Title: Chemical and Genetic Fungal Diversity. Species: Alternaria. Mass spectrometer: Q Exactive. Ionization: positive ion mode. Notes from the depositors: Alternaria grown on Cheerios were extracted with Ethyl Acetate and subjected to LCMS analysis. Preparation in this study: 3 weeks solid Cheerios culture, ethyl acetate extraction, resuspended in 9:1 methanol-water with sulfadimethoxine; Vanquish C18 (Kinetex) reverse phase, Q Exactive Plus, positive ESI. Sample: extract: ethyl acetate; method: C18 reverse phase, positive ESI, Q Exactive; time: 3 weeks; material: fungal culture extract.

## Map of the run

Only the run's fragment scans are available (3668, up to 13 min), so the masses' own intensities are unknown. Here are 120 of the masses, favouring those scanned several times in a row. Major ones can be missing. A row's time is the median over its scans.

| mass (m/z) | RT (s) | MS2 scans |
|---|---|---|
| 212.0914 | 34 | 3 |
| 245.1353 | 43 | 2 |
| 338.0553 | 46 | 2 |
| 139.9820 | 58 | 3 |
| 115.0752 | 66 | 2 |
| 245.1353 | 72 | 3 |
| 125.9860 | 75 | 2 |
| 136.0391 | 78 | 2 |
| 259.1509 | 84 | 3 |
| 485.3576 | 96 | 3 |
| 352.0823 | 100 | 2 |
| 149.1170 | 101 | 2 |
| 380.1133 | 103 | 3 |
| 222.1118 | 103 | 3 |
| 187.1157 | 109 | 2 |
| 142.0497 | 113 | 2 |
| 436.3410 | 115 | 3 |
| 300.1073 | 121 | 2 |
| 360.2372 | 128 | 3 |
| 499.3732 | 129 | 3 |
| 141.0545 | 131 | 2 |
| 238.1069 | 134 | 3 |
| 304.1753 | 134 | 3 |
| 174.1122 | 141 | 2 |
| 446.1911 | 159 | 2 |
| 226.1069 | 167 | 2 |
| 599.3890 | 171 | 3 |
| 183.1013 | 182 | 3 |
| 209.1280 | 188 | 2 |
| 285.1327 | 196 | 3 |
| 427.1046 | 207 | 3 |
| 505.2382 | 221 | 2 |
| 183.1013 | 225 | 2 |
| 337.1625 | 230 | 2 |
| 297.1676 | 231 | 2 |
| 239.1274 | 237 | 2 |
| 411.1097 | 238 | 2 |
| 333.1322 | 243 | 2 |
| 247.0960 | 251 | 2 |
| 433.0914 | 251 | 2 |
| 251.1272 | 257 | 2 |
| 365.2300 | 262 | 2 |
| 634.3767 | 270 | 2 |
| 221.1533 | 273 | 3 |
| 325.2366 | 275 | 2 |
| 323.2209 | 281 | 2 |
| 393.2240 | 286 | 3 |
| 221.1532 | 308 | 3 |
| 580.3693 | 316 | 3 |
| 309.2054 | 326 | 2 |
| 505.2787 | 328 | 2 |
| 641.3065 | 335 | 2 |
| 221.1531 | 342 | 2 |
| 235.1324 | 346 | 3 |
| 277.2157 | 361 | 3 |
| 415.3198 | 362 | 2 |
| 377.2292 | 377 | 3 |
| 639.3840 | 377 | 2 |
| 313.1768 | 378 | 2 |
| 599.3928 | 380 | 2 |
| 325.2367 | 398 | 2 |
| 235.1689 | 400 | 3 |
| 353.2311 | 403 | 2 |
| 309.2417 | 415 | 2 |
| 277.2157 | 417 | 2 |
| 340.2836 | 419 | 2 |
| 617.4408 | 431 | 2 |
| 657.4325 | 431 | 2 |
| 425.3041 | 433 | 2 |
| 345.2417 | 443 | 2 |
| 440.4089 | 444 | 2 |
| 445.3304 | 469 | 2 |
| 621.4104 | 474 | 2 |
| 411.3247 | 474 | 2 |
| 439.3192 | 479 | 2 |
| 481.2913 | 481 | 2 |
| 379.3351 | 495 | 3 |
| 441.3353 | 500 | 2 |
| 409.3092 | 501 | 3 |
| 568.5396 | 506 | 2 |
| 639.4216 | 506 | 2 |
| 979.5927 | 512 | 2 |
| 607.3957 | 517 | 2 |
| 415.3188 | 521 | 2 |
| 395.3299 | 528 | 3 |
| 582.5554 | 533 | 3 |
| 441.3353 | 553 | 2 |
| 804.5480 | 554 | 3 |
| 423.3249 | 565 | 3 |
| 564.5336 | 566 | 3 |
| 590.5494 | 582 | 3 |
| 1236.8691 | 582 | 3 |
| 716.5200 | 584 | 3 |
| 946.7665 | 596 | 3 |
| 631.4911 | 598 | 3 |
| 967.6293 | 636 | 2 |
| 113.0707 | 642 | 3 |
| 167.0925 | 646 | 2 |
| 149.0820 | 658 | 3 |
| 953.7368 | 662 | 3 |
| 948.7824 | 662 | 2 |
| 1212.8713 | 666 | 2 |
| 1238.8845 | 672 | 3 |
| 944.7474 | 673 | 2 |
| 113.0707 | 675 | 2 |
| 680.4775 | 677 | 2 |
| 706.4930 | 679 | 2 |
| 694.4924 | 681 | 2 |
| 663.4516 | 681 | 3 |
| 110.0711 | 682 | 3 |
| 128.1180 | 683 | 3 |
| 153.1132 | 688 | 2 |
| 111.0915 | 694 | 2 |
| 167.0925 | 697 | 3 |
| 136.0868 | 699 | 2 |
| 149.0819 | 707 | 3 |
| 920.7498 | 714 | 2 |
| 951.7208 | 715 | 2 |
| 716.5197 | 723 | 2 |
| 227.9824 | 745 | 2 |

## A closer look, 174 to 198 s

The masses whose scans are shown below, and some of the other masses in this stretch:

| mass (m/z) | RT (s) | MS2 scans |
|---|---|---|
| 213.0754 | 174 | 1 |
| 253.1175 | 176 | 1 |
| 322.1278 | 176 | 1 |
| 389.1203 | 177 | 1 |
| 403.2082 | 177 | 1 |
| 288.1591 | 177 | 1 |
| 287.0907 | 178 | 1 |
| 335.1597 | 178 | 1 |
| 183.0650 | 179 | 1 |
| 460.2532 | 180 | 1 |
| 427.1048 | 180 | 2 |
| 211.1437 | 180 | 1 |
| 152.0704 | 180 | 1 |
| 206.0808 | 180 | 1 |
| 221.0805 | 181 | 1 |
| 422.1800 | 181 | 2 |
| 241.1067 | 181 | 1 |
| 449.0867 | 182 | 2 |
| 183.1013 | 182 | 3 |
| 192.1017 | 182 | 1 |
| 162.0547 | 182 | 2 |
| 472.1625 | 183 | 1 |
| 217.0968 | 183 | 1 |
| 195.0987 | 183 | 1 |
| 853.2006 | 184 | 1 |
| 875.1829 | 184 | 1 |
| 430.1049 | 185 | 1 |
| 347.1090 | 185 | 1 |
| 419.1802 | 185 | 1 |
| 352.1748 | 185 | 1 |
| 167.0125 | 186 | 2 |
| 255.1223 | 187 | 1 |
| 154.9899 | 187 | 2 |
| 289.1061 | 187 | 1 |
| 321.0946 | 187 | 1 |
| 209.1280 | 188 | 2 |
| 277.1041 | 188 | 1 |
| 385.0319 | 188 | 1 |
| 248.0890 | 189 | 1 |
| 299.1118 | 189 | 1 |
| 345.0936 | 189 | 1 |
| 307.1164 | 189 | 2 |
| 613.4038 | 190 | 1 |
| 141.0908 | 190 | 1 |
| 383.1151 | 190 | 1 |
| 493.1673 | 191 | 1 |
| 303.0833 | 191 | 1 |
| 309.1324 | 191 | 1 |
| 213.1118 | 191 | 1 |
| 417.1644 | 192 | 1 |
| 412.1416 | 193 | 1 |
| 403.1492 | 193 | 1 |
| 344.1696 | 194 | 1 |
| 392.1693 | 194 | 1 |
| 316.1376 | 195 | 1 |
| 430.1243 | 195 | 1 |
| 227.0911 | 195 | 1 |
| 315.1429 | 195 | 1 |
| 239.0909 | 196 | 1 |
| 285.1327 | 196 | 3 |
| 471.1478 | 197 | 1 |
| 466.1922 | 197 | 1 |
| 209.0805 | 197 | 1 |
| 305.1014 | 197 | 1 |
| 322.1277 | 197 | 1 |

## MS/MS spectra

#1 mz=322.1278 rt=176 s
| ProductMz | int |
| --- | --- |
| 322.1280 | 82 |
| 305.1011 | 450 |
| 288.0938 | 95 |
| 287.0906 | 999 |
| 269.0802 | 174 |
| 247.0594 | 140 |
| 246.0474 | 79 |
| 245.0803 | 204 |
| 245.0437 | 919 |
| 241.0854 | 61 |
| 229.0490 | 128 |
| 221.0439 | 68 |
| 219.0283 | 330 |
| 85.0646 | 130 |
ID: Ion C16H20NO6+, likely [M+NH4]+ of C16H16O6; structure open. Estimated probability 0.99.
Assigned peaks:
  85.0646: C5H9O+
  219.0283: C11H7O5+
  221.0439: C11H9O5+
  229.0490: C13H9O4+
  241.0854: C15H13O3+
  245.0437: C13H9O5+
  245.0803: C14H13O4+ (loss of C2H7NO2)
  247.0594: C13H11O5+ (loss of C3H9NO)
  269.0802: C16H13O4+ (loss of 2 H2O + NH3)
  287.0906: C16H15O5+ (loss of H2O + NH3)
  305.1011: C16H17O6+ (loss of NH3)
  322.1280: precursor

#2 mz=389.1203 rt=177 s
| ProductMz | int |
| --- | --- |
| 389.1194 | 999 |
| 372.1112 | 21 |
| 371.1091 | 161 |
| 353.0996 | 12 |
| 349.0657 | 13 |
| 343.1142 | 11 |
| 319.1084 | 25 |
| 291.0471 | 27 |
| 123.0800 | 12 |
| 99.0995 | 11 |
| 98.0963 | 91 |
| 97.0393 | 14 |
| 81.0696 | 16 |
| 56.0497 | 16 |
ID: Mass differences fit H2O to 371.1091. By mass alone: 123.0800 C8H11O+, 98.0963 C6H12N+, 97.0393 C4H5N2O+, 81.0696 C6H9+, 56.0497 C3H6N+. Tentative formulas, best first: C16H17N6O6+, score 0.21. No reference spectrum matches.

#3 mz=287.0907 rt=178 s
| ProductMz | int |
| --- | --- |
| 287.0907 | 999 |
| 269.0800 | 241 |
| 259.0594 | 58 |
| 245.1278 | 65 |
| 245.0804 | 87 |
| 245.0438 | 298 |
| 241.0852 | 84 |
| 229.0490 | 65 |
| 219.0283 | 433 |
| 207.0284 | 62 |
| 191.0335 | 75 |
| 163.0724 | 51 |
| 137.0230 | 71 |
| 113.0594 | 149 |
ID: Appears at about the same time as scan 1, and the two masses fit one molecule, C16H16O6, as [M+NH4]+ there and [M+H-H2O]+ here. So this ion is probably C16H15O5+.
Assigned peaks:
  113.0594: C6H9O2+
  137.0230: C7H5O3+
  191.0335: C10H7O4+ (loss of C6H8O)
  207.0284: C10H7O5+ (loss of C6H8)
  219.0283: C11H7O5+ (loss of C5H8)
  229.0490: C13H9O4+ (loss of C3H6O)
  241.0852: C15H13O3+ (loss of CH2O2)
  245.0438: C13H9O5+ (loss of C3H6)
  245.0804: C14H13O4+ (loss of C2H2O)
  259.0594: C14H11O5+ (loss of C2H4)
  269.0800: C16H13O4+ (loss of H2O)
  287.0907: precursor

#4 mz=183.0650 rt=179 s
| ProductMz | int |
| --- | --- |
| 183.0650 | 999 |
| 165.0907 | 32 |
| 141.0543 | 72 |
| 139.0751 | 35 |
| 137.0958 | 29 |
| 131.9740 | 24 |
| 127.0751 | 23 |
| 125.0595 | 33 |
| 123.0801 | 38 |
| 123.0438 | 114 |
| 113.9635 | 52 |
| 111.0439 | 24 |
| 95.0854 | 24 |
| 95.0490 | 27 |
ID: The ion is C9H11O4+. Estimated probability 0.99.
Assigned peaks:
  95.0490: C6H7O+ (loss of C3H4O3)
  95.0854: C7H11+ (loss of C2O4)
  111.0439: C6H7O2+ (loss of C3H4O2)
  123.0438: C7H7O2+ (loss of C2H4O2)
  125.0595: C7H9O2+ (loss of C2H2O2)
  127.0751: C7H11O2+ (loss of C2O2)
  139.0751: C8H11O2+ (loss of CO2)
  141.0543: C7H9O3+ (loss of C2H2O)
  183.0650: precursor

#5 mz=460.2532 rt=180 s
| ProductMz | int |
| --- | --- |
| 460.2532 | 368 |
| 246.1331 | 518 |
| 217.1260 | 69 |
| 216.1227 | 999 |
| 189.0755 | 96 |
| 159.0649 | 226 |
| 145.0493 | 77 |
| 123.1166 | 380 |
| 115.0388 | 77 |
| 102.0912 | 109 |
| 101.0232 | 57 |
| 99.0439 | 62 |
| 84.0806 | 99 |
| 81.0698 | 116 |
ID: Tentative composition C22H38NO9+. Estimated probability 0.87.
Assigned peaks:
  81.0698: C6H9+
  84.0806: C5H10N+
  99.0439: C5H7O2+
  101.0232: C4H5O3+
  102.0912: C5H12NO+
  115.0388: C5H7O3+
  123.1166: C9H15+
  145.0493: C6H9O4+
  159.0649: C7H11O4+
  189.0755: C8H13O5+
  216.1227: C10H18NO4+
  246.1331: C11H20NO5+
  460.2532: precursor

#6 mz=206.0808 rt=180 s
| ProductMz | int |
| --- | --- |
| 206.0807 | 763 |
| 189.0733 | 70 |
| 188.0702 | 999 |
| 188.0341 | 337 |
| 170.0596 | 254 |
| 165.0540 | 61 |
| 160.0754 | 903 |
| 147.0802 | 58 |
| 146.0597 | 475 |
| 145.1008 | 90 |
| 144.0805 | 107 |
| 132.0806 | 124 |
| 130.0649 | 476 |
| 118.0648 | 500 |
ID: Formula C11H11NO3, ion [M+H]+. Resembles Indolelactic acid (c12ccccc1c(CC(O)C(=O)O)c[nH]2) but not peak for peak; possibly an isomer. (Organoheterocyclic compounds / Indoles and derivatives).
Assigned peaks:
  118.0648: C8H8N+ (loss of C3H4O3)
  130.0649: C9H8N+ (loss of C2H4O3)
  132.0806: C9H10N+ (loss of C2H2O3)
  144.0805: C10H10N+ (loss of CH2O3)
  146.0597: C9H8NO+ (loss of C2H4O2)
  160.0754: C10H10NO+ (loss of CH2O2)
  170.0596: C11H8NO+ (loss of 2 H2O)
  188.0702: C11H10NO2+ (loss of H2O)
  206.0807: precursor

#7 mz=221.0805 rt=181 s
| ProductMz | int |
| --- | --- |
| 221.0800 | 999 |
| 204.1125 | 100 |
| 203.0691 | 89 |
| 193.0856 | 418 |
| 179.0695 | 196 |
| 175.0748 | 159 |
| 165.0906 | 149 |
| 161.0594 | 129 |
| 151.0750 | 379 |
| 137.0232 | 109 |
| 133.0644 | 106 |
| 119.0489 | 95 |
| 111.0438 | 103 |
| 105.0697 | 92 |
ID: The ion is C12H13O4+. Estimated probability 1.00.
Assigned peaks:
  105.0697: C8H9+
  111.0438: C6H7O2+
  119.0489: C8H7O+
  133.0644: C9H9O+ (loss of C3H4O3)
  137.0232: C7H5O3+ (loss of C5H8O)
  151.0750: C9H11O2+ (loss of C3H2O2)
  161.0594: C10H9O2+ (loss of C2H4O2)
  165.0906: C10H13O2+ (loss of C2O2)
  175.0748: C11H11O2+ (loss of CH2O2)
  179.0695: C10H11O3+ (loss of C2H2O)
  193.0856: C11H13O3+ (loss of CO)
  203.0691: C12H11O3+ (loss of H2O)
  221.0800: precursor

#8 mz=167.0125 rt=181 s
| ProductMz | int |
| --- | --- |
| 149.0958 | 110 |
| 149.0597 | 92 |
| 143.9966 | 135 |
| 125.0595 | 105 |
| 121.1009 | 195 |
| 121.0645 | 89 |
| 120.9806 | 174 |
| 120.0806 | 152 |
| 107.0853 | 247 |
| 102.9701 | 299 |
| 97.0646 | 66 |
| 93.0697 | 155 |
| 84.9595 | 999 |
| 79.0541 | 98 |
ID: Likely inorganic or metal-containing ion. This scan alone may not settle the call. Estimated probability 0.78.

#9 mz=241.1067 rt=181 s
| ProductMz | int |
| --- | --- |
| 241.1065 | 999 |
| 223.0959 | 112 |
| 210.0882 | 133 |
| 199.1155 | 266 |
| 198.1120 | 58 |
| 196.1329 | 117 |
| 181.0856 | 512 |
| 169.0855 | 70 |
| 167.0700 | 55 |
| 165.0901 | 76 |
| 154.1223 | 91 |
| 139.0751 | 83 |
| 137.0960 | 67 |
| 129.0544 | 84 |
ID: The ion is C12H17O5+. Estimated probability 0.99.
Candidates for C12H16O5 [M+H]+, with the chance of each:
  CMPF, CCCc1oc(CCC(=O)O)c(C(=O)O)c1C, p=0.14
  3,4-dimethyl-5-carboxyethyl-2-furanpropanoic acid, Cc1c(CCC(=O)O)oc(CCC(=O)O)c1C, p=0.06
  something else, p=0.80
Assigned peaks:
  129.0544: C6H9O3+
  137.0960: C9H13O+
  139.0751: C8H11O2+
  165.0901: C10H13O2+ (loss of C2H4O3)
  167.0700: C9H11O3+ (loss of C3H6O2)
  169.0855: C9H13O3+ (loss of C3H4O2)
  181.0856: C10H13O3+ (loss of C2H4O2)
  210.0882: C11H14O4+•
  223.0959: C12H15O4+ (loss of H2O)
  241.1065: precursor

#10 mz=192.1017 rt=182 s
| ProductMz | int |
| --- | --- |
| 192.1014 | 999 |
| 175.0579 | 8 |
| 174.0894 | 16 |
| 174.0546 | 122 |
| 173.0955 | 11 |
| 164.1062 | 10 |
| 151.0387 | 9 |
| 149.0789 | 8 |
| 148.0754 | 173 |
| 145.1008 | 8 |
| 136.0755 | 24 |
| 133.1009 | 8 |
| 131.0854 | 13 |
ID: The ion is C11H14NO2+. Estimated probability 1.00.
Assigned peaks:
  131.0854: C10H11+ (loss of CH3NO2)
  133.1009: C10H13+ (loss of CHNO2)
  136.0755: C8H10NO+ (loss of C3H4O)
  148.0754: C9H10NO+ (loss of C2H4O)
  164.1062: C10H14NO+ (loss of CO)
  192.1014: precursor

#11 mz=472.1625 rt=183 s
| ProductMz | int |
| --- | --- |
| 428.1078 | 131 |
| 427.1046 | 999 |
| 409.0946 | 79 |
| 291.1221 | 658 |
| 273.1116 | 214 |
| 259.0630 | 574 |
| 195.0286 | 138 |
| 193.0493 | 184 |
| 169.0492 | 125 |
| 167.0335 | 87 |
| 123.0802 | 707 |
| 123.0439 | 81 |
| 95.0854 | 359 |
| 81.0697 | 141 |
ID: Mass differences fit C2H7N to 427.1046. By mass alone: 169.0492 C8H9O4+, 123.0802 C8H11O+, 123.0439 C7H7O2+, 95.0854 C7H11+, 81.0697 C6H9+. Tentative formulas, best first: C21H30NO9S+, score 0.32. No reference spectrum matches.

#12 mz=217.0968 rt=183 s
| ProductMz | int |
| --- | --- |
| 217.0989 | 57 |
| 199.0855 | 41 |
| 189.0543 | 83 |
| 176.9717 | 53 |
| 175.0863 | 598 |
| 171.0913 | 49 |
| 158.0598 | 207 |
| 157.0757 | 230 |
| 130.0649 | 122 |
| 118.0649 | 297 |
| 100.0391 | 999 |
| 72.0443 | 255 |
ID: The ion is C12H13N2O2+. Estimated probability 1.00. Likely class: Indoles and derivatives.
Assigned peaks:
  72.0443: C3H6NO+
  100.0391: C4H6NO2+
  118.0649: C8H8N+ (loss of C4H5NO2)
  130.0649: C9H8N+ (loss of C3H5NO2)
  157.0757: C10H9N2+ (loss of C2H4O2)
  158.0598: C10H8NO+ (loss of C2H5NO)
  171.0913: C11H11N2+ (loss of CH2O2)
  175.0863: C10H11N2O+ (loss of C2H2O)
  199.0855: C12H11N2O+ (loss of H2O)
  217.0989: precursor

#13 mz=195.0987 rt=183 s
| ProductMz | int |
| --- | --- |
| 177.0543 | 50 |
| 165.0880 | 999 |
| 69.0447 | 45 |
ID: The ion is C7H11N6O+. Possibly formed in the source. Estimated probability 0.91.
Assigned peaks:
  69.0447: C3H5N2+
  165.0880: C6H9N6+ (loss of CH2O)

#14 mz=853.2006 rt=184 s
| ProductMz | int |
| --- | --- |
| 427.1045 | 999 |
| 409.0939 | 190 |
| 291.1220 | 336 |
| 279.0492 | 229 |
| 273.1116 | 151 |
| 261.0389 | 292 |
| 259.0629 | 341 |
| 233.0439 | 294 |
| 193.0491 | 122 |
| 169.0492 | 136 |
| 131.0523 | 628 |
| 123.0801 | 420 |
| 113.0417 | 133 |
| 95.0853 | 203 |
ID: Tentative composition C38H45O18S2+. Estimated probability 0.60.
Assigned peaks:
  95.0853: C7H11+
  113.0417: C6H9S+
  123.0801: C8H11O+
  131.0523: C6H11OS+
  169.0492: C8H9O4+
  193.0491: C10H9O4+
  233.0439: C12H9O5+
  259.0629: C11H15O5S+
  273.1116: C16H17O4+
  279.0492: C13H11O7+
  291.1220: C16H19O5+
  409.0939: C19H21O8S+
  427.1045: C19H23O9S+

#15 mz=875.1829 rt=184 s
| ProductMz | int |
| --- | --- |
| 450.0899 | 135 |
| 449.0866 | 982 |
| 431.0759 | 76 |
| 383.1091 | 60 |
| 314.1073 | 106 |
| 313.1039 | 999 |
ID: Tentative composition C38H44NaO18S2+. Estimated probability 0.66.

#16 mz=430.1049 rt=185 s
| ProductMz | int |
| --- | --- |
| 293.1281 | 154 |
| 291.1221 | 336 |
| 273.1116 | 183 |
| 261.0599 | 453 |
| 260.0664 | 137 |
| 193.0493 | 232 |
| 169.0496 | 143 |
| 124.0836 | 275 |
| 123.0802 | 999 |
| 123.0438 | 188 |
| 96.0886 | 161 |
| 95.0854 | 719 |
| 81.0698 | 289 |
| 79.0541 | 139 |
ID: By mass alone: 169.0496 C8H9O4+, 123.0802 C8H11O+, 123.0438 C7H7O2+, 95.0854 C7H11+, 81.0698 C6H9+, 79.0541 C6H7+. No formula scored well. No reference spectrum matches.

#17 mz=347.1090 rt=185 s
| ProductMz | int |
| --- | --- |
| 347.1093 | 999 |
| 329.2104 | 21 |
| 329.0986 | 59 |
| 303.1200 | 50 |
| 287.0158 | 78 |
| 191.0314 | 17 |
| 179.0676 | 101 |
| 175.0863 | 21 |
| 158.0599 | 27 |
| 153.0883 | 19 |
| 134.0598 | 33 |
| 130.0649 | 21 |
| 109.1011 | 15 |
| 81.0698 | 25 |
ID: Tentative composition C16H20NaO7+. Estimated probability 0.61.
Assigned peaks:
  81.0698: C6H9+
  109.1011: C8H13+
  153.0883: C7H14NaO2+
  179.0676: C8H12NaO3+
  191.0314: C8H8NaO4+
  303.1200: C15H20NaO5+ (loss of CO2)
  329.0986: C16H18NaO6+ (loss of H2O)
  347.1093: precursor

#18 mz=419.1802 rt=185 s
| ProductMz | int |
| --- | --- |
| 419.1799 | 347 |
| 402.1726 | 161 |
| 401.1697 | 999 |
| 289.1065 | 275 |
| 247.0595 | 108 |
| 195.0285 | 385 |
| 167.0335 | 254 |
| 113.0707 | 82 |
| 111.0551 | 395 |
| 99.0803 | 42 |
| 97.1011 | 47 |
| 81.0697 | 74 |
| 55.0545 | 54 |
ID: Ion C21H27N2O7+, likely [M+H]+ of C21H26N2O7; structure open. Estimated probability 0.83.
Assigned peaks:
  55.0545: C4H7+
  81.0697: C6H9+
  97.1011: C7H13+
  99.0803: C6H11O+
  111.0551: C5H7N2O+
  113.0707: C5H9N2O+
  167.0335: C8H7O4+
  195.0285: C9H7O5+
  247.0595: C13H11O5+
  289.1065: C16H17O5+
  401.1697: C21H25N2O6+ (loss of H2O)
  419.1799: precursor

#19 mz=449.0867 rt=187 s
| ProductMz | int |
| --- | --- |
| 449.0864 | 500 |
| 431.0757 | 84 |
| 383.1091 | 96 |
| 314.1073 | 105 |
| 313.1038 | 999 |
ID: [M+Na]+ of C19H22O9S; best candidate, uncertain: Cyclosulfoxicurvularin, CC1CCCC2C(C(=O)c3c(O)cc(O)cc3CC(=O)O1)C(O)(C(=O)O)C[S+]2[O-]. Estimated probability 0.68.
Candidates for C19H22O9S [M+Na]+, with the chance of each:
  Cyclosulfoxicurvularin, CC1CCCC2C(C(=O)c3c(O)cc(O)cc3CC(=O)O1)C(O)(C(=O)O)C[S+]2[O-], p=0.68
  CC1CCCC(S(=O)CC(=O)C(=O)O)CC(=O)c2c(O)cc(O)cc2CC(=O)O1 (in silico), p=0.03
  something else, p=0.29
Assigned peaks:
  313.1038: C16H18NaO5+
  383.1091: C19H20NaO7+ (loss of H2O2S)
  431.0757: C19H20NaO8S+ (loss of H2O)
  449.0864: precursor

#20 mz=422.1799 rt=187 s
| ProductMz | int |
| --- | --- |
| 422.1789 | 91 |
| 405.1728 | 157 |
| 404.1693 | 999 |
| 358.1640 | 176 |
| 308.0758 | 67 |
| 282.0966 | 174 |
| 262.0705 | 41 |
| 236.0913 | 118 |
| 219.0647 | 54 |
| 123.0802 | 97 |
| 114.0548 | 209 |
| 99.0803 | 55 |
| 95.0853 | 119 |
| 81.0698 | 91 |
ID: Ion C21H28NO8+, likely [M+H]+ of C21H27NO8; structure open. Estimated probability 0.95.
Assigned peaks:
  81.0698: C6H9+
  95.0853: C7H11+
  99.0803: C6H11O+
  114.0548: C5H8NO2+
  123.0802: C8H11O+
  219.0647: C12H11O4+
  236.0913: C12H14NO4+
  262.0705: C13H12NO5+
  282.0966: C13H16NO6+
  308.0758: C14H14NO7+
  358.1640: C20H24NO5+ (loss of CH2O2 + H2O)
  404.1693: C21H26NO7+ (loss of H2O)
  422.1789: precursor

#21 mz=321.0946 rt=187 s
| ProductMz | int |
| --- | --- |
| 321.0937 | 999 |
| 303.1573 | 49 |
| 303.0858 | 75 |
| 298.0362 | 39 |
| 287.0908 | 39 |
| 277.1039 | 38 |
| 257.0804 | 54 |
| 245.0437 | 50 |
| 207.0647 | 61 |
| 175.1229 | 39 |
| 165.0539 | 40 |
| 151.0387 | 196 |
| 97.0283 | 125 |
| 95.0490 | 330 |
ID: Tentative composition C14H18NaO7+. Another ion of the same compound would help confirm this. Estimated probability 0.59.
Assigned peaks:
  95.0490: C6H7O+
  97.0283: C5H5O2+
  151.0387: C8H7O3+
  165.0539: C9H9O3+
  207.0647: C11H11O4+
  277.1039: C13H18NaO5+ (loss of CO2)
  321.0937: precursor

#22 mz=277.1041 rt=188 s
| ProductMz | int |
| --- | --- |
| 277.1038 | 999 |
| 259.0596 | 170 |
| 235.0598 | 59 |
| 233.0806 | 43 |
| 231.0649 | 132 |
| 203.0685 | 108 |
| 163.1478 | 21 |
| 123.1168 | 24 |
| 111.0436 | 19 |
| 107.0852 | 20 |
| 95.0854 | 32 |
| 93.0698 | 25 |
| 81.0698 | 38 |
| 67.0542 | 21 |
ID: Ion C13H18NaO5+, likely [M+Na]+ of C13H18O5; structure open.

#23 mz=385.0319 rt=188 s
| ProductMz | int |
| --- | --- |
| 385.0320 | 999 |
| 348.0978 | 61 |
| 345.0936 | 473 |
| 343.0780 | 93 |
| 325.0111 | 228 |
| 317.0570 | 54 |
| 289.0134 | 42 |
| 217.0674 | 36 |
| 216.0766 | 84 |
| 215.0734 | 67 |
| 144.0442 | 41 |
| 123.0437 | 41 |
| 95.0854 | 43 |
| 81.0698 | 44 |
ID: Tentative composition C14H16Cl2N2NaO5+. Another ion of the same compound would help confirm this.

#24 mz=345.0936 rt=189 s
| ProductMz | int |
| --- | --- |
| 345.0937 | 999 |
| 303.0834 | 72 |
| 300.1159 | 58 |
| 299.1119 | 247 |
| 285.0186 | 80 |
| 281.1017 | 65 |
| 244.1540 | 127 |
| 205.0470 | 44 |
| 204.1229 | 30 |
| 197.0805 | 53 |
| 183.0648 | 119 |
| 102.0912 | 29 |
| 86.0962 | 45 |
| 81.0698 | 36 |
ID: Mass differences fit C2H2O to 303.0834. By mass alone: 102.0912 C5H12NO+, 86.0962 C5H12N+, 81.0698 C6H9+. Often a marker: 86.0962 (leucine or isoleucine immonium); isomers are possible. No formula scored well. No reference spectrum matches.

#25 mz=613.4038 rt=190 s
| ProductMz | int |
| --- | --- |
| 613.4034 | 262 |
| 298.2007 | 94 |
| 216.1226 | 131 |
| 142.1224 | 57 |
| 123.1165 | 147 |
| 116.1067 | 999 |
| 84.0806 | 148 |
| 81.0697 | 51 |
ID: Ion C32H57N2O9+, likely [M+H]+ of C32H56N2O9; structure open. Estimated probability 0.78.
Assigned peaks:
  81.0697: C6H9+
  84.0806: C5H10N+
  116.1067: C6H14NO+
  123.1165: C9H15+
  142.1224: C8H16NO+
  216.1226: C10H18NO4+
  298.2007: C16H28NO4+
  613.4034: precursor

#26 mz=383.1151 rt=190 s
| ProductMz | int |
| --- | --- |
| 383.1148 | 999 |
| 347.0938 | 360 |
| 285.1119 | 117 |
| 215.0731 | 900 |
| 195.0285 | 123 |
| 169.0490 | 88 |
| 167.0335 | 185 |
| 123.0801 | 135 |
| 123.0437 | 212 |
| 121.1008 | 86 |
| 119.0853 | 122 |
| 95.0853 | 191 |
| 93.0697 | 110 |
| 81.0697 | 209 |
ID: Ion C18H23O7S+, likely [M+H]+ of C18H22O7S; structure open. Estimated probability 0.99. Likely class: Macrolides and analogues.
Candidates for C18H22O7S [M+H]+, with the chance of each:
  CC1CCCC(SCC(=O)O)CC(=O)c2c(O)cc(O)cc2CC(=O)O1 (in silico), p=0.09
  CC1CC(C)OC(=O)c2c(O)cc(O)cc2CSCC(=O)C(=O)C(O)C1, p=0.04
  something else, p=0.87
Assigned peaks:
  81.0697: C6H9+
  93.0697: C7H9+
  95.0853: C7H11+
  119.0853: C9H11+
  123.0437: C7H7O2+
  123.0801: C8H11O+
  167.0335: C8H7O4+
  169.0490: C8H9O4+
  195.0285: C9H7O5+
  215.0731: C10H15O3S+
  285.1119: C17H17O4+
  347.0938: C18H19O5S+ (loss of 2 H2O)
  383.1148: precursor

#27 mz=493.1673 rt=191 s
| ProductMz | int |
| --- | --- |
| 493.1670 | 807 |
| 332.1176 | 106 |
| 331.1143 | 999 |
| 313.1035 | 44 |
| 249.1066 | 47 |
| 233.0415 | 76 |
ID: Ion C22H30NaO11+, likely [M+Na]+ of C22H30O11; structure open. Estimated probability 0.98.
Assigned peaks:
  233.0415: C10H10NaO5+
  313.1035: C16H18NaO5+
  331.1143: C16H20NaO6+
  493.1670: precursor

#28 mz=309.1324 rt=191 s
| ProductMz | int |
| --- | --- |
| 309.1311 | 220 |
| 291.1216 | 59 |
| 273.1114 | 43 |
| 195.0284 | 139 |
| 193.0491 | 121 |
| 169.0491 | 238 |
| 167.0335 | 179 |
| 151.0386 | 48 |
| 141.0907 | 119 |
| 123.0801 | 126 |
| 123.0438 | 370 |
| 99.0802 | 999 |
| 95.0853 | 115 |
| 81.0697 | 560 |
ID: [M+H]+ of C16H20O6; best candidate, uncertain: 11-Hydroxycurvularin, CC1CCCC(O)CC(=O)c2c(O)cc(O)cc2CC(=O)O1. Estimated probability 0.68.
Candidates for C16H20O6 [M+H]+, with the chance of each:
  11-Hydroxycurvularin, CC1CCCC(O)CC(=O)c2c(O)cc(O)cc2CC(=O)O1, p=0.68
  Curvulone C, CC1CCCC(CC(=O)c2c(O)cc(O)cc2CC(=O)O)O1, p=0.09
  Sumalactone D, CC(O)C1CCCCC(=O)c2c(O)cc(O)cc2CC(=O)O1, p=0.04
  something else, p=0.19
Assigned peaks:
  81.0697: C6H9+
  95.0853: C7H11+
  99.0802: C6H11O+
  123.0438: C7H7O2+
  123.0801: C8H11O+
  141.0907: C8H13O2+
  151.0386: C8H7O3+
  167.0335: C8H7O4+
  169.0491: C8H9O4+
  193.0491: C10H9O4+
  195.0284: C9H7O5+
  273.1114: C16H17O4+ (loss of 2 H2O)
  291.1216: C16H19O5+ (loss of H2O)
  309.1311: precursor

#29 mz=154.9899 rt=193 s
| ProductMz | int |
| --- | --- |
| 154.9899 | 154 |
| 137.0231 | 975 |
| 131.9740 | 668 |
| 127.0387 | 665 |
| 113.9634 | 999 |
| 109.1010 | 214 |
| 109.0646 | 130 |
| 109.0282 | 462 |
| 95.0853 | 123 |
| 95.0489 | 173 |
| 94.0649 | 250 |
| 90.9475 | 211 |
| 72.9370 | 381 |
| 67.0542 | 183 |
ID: Probably not a sample metabolite as such: iron adduct ion, FeC4H7N2O+. Estimated probability 0.93.

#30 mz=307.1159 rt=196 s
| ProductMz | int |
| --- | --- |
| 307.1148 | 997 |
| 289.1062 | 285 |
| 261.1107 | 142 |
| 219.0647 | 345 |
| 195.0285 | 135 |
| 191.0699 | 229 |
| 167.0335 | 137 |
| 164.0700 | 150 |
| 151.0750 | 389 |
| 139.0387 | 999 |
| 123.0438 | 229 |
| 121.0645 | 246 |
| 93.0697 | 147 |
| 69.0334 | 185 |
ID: Mass differences fit H2O to 289.1062, CH2O2 to 261.1107. By mass alone: 139.0387 C7H7O3+, 123.0438 C7H7O2+, 121.0645 C8H9O+, 93.0697 C7H9+, 69.0334 C4H5O+. No formula scored well. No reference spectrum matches.

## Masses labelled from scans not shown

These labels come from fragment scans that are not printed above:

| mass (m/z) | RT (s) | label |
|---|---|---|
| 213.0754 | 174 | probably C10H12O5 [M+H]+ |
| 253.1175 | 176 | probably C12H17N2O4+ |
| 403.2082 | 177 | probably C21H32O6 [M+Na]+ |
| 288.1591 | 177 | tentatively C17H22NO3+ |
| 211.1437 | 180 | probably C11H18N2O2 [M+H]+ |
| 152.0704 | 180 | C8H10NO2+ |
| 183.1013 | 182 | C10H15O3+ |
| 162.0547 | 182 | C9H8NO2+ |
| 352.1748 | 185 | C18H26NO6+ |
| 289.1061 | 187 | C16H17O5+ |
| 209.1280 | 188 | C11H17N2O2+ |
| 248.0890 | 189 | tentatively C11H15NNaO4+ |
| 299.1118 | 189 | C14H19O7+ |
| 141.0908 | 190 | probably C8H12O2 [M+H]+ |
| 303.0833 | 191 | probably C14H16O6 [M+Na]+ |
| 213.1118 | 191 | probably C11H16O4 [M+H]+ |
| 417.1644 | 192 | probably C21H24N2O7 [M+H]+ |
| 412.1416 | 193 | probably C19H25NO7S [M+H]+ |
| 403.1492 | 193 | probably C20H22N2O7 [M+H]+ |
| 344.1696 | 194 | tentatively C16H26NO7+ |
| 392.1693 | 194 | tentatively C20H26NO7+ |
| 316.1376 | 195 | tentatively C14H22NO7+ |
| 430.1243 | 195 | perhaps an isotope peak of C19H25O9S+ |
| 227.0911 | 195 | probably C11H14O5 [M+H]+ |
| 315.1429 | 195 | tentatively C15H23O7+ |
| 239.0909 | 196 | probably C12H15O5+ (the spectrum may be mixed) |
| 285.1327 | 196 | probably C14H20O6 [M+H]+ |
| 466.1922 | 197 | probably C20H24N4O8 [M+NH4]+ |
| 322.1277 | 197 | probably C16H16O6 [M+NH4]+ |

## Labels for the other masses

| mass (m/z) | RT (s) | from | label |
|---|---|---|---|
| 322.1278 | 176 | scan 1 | probably C16H16O6 [M+NH4]+ |
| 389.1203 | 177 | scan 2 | unknown |
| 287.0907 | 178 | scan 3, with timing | probably [M+H-H2O]+ of the molecule that gives 322.1278 (C16H16O6) |
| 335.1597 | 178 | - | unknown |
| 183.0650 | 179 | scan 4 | C9H11O4+ |
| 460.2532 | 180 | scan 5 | tentatively C22H38NO9+ |
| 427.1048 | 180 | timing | probably [M+H]+ of the molecule that gives 449.0867 (tentatively Cyclosulfoxicurvularin) |
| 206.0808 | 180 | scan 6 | tentatively Indolelactic acid or an isomer, C11H11NO3 [M+H]+ |
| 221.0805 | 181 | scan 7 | C12H13O4+ |
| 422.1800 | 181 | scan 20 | probably C21H27NO8 [M+H]+ |
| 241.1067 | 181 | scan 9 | C12H17O5+ |
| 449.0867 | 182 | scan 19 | tentatively Cyclosulfoxicurvularin, C19H22O9S [M+Na]+ |
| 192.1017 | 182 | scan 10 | C11H14NO2+ |
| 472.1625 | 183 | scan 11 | unknown |
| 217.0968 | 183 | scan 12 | C12H13N2O2+ |
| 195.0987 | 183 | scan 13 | probably C7H11N6O+ |
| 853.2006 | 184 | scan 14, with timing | probably [2M+H]+ of the molecule that gives 449.0867 (tentatively Cyclosulfoxicurvularin) |
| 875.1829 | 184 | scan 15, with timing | probably [2M+Na]+ of the molecule that gives 449.0867 (tentatively Cyclosulfoxicurvularin) |
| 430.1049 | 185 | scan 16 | unknown |
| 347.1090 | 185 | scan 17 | tentatively C16H20NaO7+ |
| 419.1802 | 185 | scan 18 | probably C21H26N2O7 [M+H]+ |
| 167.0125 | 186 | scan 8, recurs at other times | probably an inorganic or metal-containing ion (perhaps background, or a peak's tail) |
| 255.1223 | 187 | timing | probably [M+H]+ of the molecule that gives 277.1041 (C13H18O5) |
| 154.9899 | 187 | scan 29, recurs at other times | probably an iron adduct ion (perhaps background, or a peak's tail) |
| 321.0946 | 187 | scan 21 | tentatively C14H18NaO7+ |
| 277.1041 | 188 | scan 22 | probably C13H18O5 [M+Na]+ |
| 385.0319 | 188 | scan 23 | tentatively C14H16Cl2N2NaO5+ |
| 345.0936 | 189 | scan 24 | unknown |
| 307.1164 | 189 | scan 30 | unknown |
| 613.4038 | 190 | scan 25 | probably C32H56N2O9 [M+H]+ |
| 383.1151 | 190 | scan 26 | probably C18H22O7S [M+H]+ |
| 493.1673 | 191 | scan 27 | probably C22H30O11 [M+Na]+ |
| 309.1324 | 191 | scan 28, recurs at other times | tentatively 11-Hydroxycurvularin, C16H20O6 [M+H]+ (perhaps background, or a peak's tail) |
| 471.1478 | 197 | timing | probably [M+Na]+ of the molecule that gives 466.1922 (C20H24N4O8) |
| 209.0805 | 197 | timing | probably [M+H-H2O]+ of the molecule that gives 227.0911 (C11H14O5) |
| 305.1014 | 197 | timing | probably [M+H]+ of the molecule that gives 322.1277 (C16H16O6) |

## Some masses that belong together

- At 176 s, 2 masses probably come from one molecule, C16H16O6: 322.1278 [M+NH4]+ and 287.0907 [M+H-H2O]+.
- At 182 s, 4 masses probably come from one molecule, tentatively Cyclosulfoxicurvularin (C19H22O9S): 449.0867 [M+Na]+, 427.1048 [M+H]+, 853.2006 [2M+H]+ and 875.1829 [2M+Na]+.
- At 188 s, 2 masses probably come from one molecule, C13H18O5: 277.1041 [M+Na]+ and 255.1223 [M+H]+.
- At 195 s, 2 masses probably come from one molecule, C11H14O5: 227.0911 [M+H]+ and 209.0805 [M+H-H2O]+.
- At 197 s, 2 masses probably come from one molecule, C20H24N4O8: 466.1922 [M+NH4]+ and 471.1478 [M+Na]+.
- At 197 s, 2 masses probably come from one molecule, C16H16O6: 322.1277 [M+NH4]+ and 305.1014 [M+H]+.